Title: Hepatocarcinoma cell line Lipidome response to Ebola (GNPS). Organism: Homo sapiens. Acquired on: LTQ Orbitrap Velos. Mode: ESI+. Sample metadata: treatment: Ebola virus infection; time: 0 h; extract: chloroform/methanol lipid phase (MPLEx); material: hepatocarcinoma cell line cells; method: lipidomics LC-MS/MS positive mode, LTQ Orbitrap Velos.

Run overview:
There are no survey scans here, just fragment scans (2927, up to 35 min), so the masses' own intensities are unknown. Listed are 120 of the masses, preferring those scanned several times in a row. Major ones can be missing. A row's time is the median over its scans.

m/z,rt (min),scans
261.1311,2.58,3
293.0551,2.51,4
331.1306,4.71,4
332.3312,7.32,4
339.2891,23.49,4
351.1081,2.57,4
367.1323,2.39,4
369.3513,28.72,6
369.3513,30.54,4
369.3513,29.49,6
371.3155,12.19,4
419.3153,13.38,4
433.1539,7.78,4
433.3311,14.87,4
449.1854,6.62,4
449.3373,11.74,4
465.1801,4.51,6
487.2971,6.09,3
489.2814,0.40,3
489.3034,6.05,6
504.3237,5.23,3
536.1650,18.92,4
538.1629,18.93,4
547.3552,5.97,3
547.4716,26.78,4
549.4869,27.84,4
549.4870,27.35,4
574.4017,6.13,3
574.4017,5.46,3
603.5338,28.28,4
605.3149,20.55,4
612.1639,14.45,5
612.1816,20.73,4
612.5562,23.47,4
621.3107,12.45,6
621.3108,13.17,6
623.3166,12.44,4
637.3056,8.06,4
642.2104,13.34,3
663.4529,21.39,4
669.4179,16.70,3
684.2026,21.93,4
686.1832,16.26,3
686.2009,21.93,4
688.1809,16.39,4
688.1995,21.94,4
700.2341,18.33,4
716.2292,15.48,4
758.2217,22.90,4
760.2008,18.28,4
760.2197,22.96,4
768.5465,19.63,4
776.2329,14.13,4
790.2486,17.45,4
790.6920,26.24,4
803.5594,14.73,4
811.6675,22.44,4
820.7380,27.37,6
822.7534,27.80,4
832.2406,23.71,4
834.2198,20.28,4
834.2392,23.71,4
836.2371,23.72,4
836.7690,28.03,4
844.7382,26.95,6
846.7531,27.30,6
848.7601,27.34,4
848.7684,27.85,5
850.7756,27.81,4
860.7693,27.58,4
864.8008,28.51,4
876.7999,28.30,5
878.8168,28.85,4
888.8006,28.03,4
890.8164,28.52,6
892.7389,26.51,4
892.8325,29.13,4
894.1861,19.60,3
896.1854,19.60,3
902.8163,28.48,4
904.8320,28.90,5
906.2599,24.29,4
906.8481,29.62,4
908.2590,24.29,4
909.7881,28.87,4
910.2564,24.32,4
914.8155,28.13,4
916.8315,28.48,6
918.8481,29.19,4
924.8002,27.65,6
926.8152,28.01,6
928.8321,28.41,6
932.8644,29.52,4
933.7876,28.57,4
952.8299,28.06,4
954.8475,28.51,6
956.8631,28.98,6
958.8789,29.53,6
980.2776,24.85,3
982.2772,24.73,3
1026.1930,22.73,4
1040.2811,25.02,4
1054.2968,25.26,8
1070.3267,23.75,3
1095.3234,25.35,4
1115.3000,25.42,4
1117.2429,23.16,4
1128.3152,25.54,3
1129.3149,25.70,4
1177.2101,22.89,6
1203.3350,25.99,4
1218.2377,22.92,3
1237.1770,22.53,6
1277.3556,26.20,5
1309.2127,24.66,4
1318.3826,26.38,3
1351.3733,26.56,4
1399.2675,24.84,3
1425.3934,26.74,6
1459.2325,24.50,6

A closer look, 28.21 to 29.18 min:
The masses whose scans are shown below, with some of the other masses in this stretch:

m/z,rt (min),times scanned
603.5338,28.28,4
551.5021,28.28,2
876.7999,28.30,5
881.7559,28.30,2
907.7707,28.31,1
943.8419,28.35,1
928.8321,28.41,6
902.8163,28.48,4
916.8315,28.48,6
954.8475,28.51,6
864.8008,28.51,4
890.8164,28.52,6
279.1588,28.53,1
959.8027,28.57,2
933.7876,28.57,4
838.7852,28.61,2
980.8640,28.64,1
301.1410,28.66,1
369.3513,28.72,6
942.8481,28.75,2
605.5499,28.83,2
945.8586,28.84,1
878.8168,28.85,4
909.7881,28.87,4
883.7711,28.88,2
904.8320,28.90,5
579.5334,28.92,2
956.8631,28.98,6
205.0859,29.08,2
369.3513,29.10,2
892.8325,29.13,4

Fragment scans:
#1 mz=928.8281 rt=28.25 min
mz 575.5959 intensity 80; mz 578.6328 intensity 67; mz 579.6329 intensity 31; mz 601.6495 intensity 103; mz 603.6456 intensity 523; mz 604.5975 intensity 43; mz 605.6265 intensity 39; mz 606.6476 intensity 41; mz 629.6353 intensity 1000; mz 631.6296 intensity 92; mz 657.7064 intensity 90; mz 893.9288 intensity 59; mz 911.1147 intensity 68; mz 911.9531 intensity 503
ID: Best ion formula, uncertain: C59H110NO6+. This scan alone may not settle the call.

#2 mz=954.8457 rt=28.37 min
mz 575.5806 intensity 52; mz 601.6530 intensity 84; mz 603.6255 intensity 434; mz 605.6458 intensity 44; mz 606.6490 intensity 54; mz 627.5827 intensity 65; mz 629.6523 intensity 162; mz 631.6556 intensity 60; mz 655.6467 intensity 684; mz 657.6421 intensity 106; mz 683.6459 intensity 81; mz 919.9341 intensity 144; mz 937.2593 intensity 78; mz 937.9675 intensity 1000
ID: Ion formula C61H112NO6+; adduct and structure open. This scan alone may not settle the call.

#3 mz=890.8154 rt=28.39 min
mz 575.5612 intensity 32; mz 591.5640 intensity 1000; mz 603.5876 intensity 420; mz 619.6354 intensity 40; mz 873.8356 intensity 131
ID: Best ion formula, uncertain: C56H108NO6+.

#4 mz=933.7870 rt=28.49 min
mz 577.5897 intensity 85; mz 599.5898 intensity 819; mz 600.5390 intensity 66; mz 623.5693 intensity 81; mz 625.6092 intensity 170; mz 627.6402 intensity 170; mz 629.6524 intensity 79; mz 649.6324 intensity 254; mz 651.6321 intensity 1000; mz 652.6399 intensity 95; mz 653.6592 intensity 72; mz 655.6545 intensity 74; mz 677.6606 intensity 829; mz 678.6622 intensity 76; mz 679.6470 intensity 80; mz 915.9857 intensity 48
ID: Best ion formula, uncertain: C59H106NaO6+. This scan alone may not settle the call.

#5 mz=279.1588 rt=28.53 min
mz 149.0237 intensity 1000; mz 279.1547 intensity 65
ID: Ion C16H23O4+, likely [M+H]+ of C16H22O4; structure open. Estimated probability 0.77. Likely class: Benzene and substituted derivatives.
Ranked candidates for C16H22O4 [M+H]+:
- Dibutyl phthalate, CCCCOC(=O)c1ccccc1C(=O)OCCCC: 27%
- Octyl hydrogen phthalate, CCCCCCCCOC(=O)c1ccccc1C(=O)O: 7%
- Diisobutyl phthalate, CC(C)COC(=O)c1ccccc1C(=O)OCC(C)C: 7%
- not listed: 59%
Peak formulas, by exact mass:
- 149.0237 C8H5O3+

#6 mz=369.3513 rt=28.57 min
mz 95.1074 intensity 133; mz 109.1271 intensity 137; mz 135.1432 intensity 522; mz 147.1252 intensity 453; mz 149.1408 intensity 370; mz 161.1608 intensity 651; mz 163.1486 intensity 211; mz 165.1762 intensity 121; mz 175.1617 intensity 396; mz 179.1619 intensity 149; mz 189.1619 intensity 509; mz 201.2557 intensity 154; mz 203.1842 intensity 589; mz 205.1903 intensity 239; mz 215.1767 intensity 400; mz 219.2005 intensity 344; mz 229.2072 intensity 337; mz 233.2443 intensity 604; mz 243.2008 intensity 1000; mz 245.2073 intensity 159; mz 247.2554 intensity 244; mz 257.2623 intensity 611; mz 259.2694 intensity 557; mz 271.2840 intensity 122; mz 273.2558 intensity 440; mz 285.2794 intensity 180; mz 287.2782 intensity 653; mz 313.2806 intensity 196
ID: Ion formula C27H45+; adduct and structure open. This scan alone may not settle the call. Some main peaks are unassigned, so the spectrum may be mixed.

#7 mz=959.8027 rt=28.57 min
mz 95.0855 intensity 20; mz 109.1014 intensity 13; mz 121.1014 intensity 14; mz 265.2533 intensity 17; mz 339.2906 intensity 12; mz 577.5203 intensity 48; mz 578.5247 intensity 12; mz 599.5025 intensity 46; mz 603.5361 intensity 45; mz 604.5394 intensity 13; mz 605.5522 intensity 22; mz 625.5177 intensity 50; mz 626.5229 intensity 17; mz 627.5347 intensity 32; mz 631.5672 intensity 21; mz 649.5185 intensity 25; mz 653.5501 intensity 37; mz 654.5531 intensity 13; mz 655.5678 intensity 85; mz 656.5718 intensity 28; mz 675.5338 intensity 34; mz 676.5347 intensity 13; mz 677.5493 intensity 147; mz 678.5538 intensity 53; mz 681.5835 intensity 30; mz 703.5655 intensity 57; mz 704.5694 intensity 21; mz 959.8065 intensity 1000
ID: Best ion formula, uncertain: C61H108NaO6+.
Peak formulas, by exact mass:
- 95.0855 C7H11+
- 109.1014 C8H13+
- 121.1014 C9H13+
- 265.2533 C18H33O+
- 339.2906 C21H39O3+
- 577.5203 C37H69O4+
- 603.5361 C39H71O4+
- 605.5522 C39H73O4+
- 631.5672 C41H75O4+
- 655.5678 C43H75O4+
- 675.5338 C43H72NaO4+
- 681.5835 C45H77O4+
- 703.5655 C45H76NaO4+
- 959.8065 precursor

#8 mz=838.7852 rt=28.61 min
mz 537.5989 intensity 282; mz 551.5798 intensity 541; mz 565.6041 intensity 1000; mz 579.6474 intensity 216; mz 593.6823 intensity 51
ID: Best ion formula, uncertain: C52H104NO6+.

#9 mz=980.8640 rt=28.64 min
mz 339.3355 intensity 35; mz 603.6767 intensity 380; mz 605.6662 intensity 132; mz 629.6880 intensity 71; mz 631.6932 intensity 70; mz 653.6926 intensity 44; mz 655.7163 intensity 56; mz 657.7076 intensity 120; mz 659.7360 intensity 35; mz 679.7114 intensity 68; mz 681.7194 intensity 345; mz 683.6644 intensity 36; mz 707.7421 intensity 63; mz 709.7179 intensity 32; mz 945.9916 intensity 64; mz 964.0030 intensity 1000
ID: Best ion formula, uncertain: C63H114NO6+. This scan alone may not settle the call. Some main peaks are unassigned, so the spectrum may be mixed.

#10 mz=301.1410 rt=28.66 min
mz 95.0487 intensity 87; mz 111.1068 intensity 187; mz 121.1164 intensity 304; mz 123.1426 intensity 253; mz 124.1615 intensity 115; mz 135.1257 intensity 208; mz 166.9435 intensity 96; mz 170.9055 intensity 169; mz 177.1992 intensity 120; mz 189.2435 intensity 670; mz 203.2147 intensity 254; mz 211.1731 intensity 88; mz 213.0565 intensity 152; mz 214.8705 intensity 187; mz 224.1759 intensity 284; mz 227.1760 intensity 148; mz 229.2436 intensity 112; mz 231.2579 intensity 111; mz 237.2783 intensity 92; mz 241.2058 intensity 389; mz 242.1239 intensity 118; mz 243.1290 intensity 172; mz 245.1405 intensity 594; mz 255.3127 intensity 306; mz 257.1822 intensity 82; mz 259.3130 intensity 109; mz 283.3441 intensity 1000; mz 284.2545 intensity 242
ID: Ion formula C16H22NaO4+; adduct and structure open. Another ion of the same compound would help confirm this. Some main peaks are unassigned, so the spectrum may be mixed.

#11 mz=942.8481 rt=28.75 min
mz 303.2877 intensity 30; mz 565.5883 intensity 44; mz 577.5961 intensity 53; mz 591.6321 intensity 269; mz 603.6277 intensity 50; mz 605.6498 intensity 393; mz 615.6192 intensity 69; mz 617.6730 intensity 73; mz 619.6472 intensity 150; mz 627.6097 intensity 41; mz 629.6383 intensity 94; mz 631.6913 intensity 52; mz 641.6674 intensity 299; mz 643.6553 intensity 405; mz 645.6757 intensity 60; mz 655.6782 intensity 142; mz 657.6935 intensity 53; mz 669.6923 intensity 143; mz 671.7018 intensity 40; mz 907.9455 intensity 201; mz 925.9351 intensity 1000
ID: Best ion formula, uncertain: C60H112NO6+.

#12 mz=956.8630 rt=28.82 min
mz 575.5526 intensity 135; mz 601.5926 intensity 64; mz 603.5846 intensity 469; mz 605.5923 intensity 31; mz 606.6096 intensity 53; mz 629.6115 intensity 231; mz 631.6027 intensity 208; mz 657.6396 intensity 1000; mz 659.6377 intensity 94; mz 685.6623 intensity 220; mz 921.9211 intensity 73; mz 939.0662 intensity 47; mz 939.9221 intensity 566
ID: Best ion formula, uncertain: C61H114NO6+. This scan alone may not settle the call. Estimated probability 0.83.
Peak formulas, by exact mass:
- 601.5926 C41H77O2+
- 629.6115 C42H79NO2+•
- 631.6027 C42H79O3+
- 657.6396 C41H85O5+

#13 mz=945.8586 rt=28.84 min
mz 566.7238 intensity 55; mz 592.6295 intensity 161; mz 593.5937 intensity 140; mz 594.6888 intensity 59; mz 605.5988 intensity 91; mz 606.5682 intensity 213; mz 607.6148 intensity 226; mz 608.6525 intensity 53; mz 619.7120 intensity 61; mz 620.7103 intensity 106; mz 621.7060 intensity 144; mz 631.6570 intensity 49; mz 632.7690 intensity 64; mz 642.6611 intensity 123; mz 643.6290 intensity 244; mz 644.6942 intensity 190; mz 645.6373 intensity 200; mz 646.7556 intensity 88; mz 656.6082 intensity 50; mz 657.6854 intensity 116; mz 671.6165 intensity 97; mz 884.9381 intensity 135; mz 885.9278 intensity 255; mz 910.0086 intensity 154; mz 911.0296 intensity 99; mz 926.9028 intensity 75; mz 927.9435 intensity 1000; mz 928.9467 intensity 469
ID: Best ion formula, uncertain: C59H113N2O6+. Another ion of the same compound would help confirm this.

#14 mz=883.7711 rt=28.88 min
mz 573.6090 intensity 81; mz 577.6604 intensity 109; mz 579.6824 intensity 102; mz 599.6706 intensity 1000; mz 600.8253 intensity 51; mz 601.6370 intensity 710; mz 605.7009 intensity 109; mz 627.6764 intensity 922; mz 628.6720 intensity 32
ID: Ion formula C55H104NaO6+; adduct and structure open. This scan alone may not settle the call.

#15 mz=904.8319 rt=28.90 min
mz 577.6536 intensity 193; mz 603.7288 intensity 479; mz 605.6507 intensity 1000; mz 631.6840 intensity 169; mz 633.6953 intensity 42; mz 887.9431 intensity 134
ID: Ion formula C57H110NO6+; adduct and structure open. This scan alone may not settle the call.

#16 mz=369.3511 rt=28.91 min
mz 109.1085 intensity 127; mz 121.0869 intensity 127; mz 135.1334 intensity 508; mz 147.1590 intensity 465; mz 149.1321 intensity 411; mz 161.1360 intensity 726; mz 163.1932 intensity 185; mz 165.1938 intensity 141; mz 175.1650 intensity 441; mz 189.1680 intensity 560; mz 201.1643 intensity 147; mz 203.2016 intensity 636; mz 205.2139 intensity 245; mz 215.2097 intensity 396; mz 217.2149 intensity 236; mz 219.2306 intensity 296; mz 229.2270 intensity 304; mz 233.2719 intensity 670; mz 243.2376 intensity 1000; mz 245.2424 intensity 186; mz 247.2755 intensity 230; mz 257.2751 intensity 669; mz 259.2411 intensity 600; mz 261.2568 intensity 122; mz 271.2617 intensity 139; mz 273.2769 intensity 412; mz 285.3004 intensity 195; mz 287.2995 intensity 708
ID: Best ion formula, uncertain: C27H45+. This scan alone may not settle the call. Some main peaks are unassigned, so the spectrum may be mixed.

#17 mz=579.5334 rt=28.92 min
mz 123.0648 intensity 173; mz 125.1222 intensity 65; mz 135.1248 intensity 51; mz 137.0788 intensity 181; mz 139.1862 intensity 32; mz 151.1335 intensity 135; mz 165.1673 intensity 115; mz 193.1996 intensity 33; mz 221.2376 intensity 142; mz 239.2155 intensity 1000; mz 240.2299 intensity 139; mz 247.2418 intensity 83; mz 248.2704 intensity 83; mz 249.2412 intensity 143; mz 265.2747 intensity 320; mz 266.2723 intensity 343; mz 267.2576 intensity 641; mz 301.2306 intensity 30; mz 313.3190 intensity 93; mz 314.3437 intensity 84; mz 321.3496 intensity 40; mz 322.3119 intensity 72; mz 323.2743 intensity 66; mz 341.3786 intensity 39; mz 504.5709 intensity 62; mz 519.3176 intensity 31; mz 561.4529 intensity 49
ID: Ion formula C37H71O4+; adduct and structure open. This scan alone may not settle the call.

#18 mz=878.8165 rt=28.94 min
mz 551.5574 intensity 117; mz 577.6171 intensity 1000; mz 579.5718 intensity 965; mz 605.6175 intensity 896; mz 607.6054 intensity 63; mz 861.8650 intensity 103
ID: Best ion formula, uncertain: C55H108NO6+. This scan alone may not settle the call. Estimated probability 0.78.
Peak formulas, by exact mass:
- 579.5718 C38H75O3+
- 607.6054 C40H79O3+

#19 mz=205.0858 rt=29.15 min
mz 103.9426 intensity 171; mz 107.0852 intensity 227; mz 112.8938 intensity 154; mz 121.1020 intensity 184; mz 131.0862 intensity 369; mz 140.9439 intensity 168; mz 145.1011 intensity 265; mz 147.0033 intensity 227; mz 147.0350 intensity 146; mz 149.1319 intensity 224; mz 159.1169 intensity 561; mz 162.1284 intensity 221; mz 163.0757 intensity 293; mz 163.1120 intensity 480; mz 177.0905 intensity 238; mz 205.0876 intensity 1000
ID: Best ion formula, uncertain: C12H13O3+. This scan alone may not settle the call.

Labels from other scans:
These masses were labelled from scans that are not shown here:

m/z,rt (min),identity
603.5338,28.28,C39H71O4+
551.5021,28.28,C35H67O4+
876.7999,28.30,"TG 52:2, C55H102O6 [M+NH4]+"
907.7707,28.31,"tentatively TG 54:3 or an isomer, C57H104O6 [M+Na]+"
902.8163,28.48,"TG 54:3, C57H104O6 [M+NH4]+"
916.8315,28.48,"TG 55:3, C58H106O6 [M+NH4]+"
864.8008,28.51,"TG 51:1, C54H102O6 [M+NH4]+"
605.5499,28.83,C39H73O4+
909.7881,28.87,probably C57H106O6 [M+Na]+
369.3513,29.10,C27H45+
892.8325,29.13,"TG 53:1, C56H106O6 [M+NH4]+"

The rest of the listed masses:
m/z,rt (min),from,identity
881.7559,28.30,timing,probably [M+Na]+ of the molecule that gives 876.7999 (TG 52:2)
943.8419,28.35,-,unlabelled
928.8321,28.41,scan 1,tentatively C59H110NO6+
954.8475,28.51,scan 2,probably C61H112NO6+
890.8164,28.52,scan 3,tentatively C56H108NO6+
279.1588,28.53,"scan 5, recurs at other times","probably C16H22O4 [M+H]+ (perhaps background, or a peak's tail)"
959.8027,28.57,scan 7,tentatively C61H108NaO6+
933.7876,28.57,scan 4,tentatively C59H106NaO6+
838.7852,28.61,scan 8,tentatively C52H104NO6+
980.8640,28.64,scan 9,tentatively C63H114NO6+ (the spectrum may be mixed)
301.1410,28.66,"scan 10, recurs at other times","probably C16H22NaO4+ (the spectrum may be mixed) (perhaps background, or a peak's tail)"
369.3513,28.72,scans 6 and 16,probably C27H45+ (the spectrum may be mixed)
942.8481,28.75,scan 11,tentatively C60H112NO6+
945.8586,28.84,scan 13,tentatively C59H113N2O6+
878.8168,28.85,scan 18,tentatively C55H108NO6+
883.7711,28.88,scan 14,probably C55H104NaO6+
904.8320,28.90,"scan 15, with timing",probably [M+NH4]+ of the molecule that gives 909.7881 (C57H106O6)
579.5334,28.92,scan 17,probably C37H71O4+
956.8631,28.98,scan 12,tentatively C61H114NO6+
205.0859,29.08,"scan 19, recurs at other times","tentatively C12H13O3+ (perhaps background, or a peak's tail)"

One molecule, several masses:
- At 28.30 min, 2 masses probably come from one molecule, TG 52:2 (C55H102O6): 876.7999 [M+NH4]+ and 881.7559 [M+Na]+.
- At 28.87 min, 2 masses probably come from one molecule, C57H106O6: 909.7881 [M+Na]+ and 904.8320 [M+NH4]+.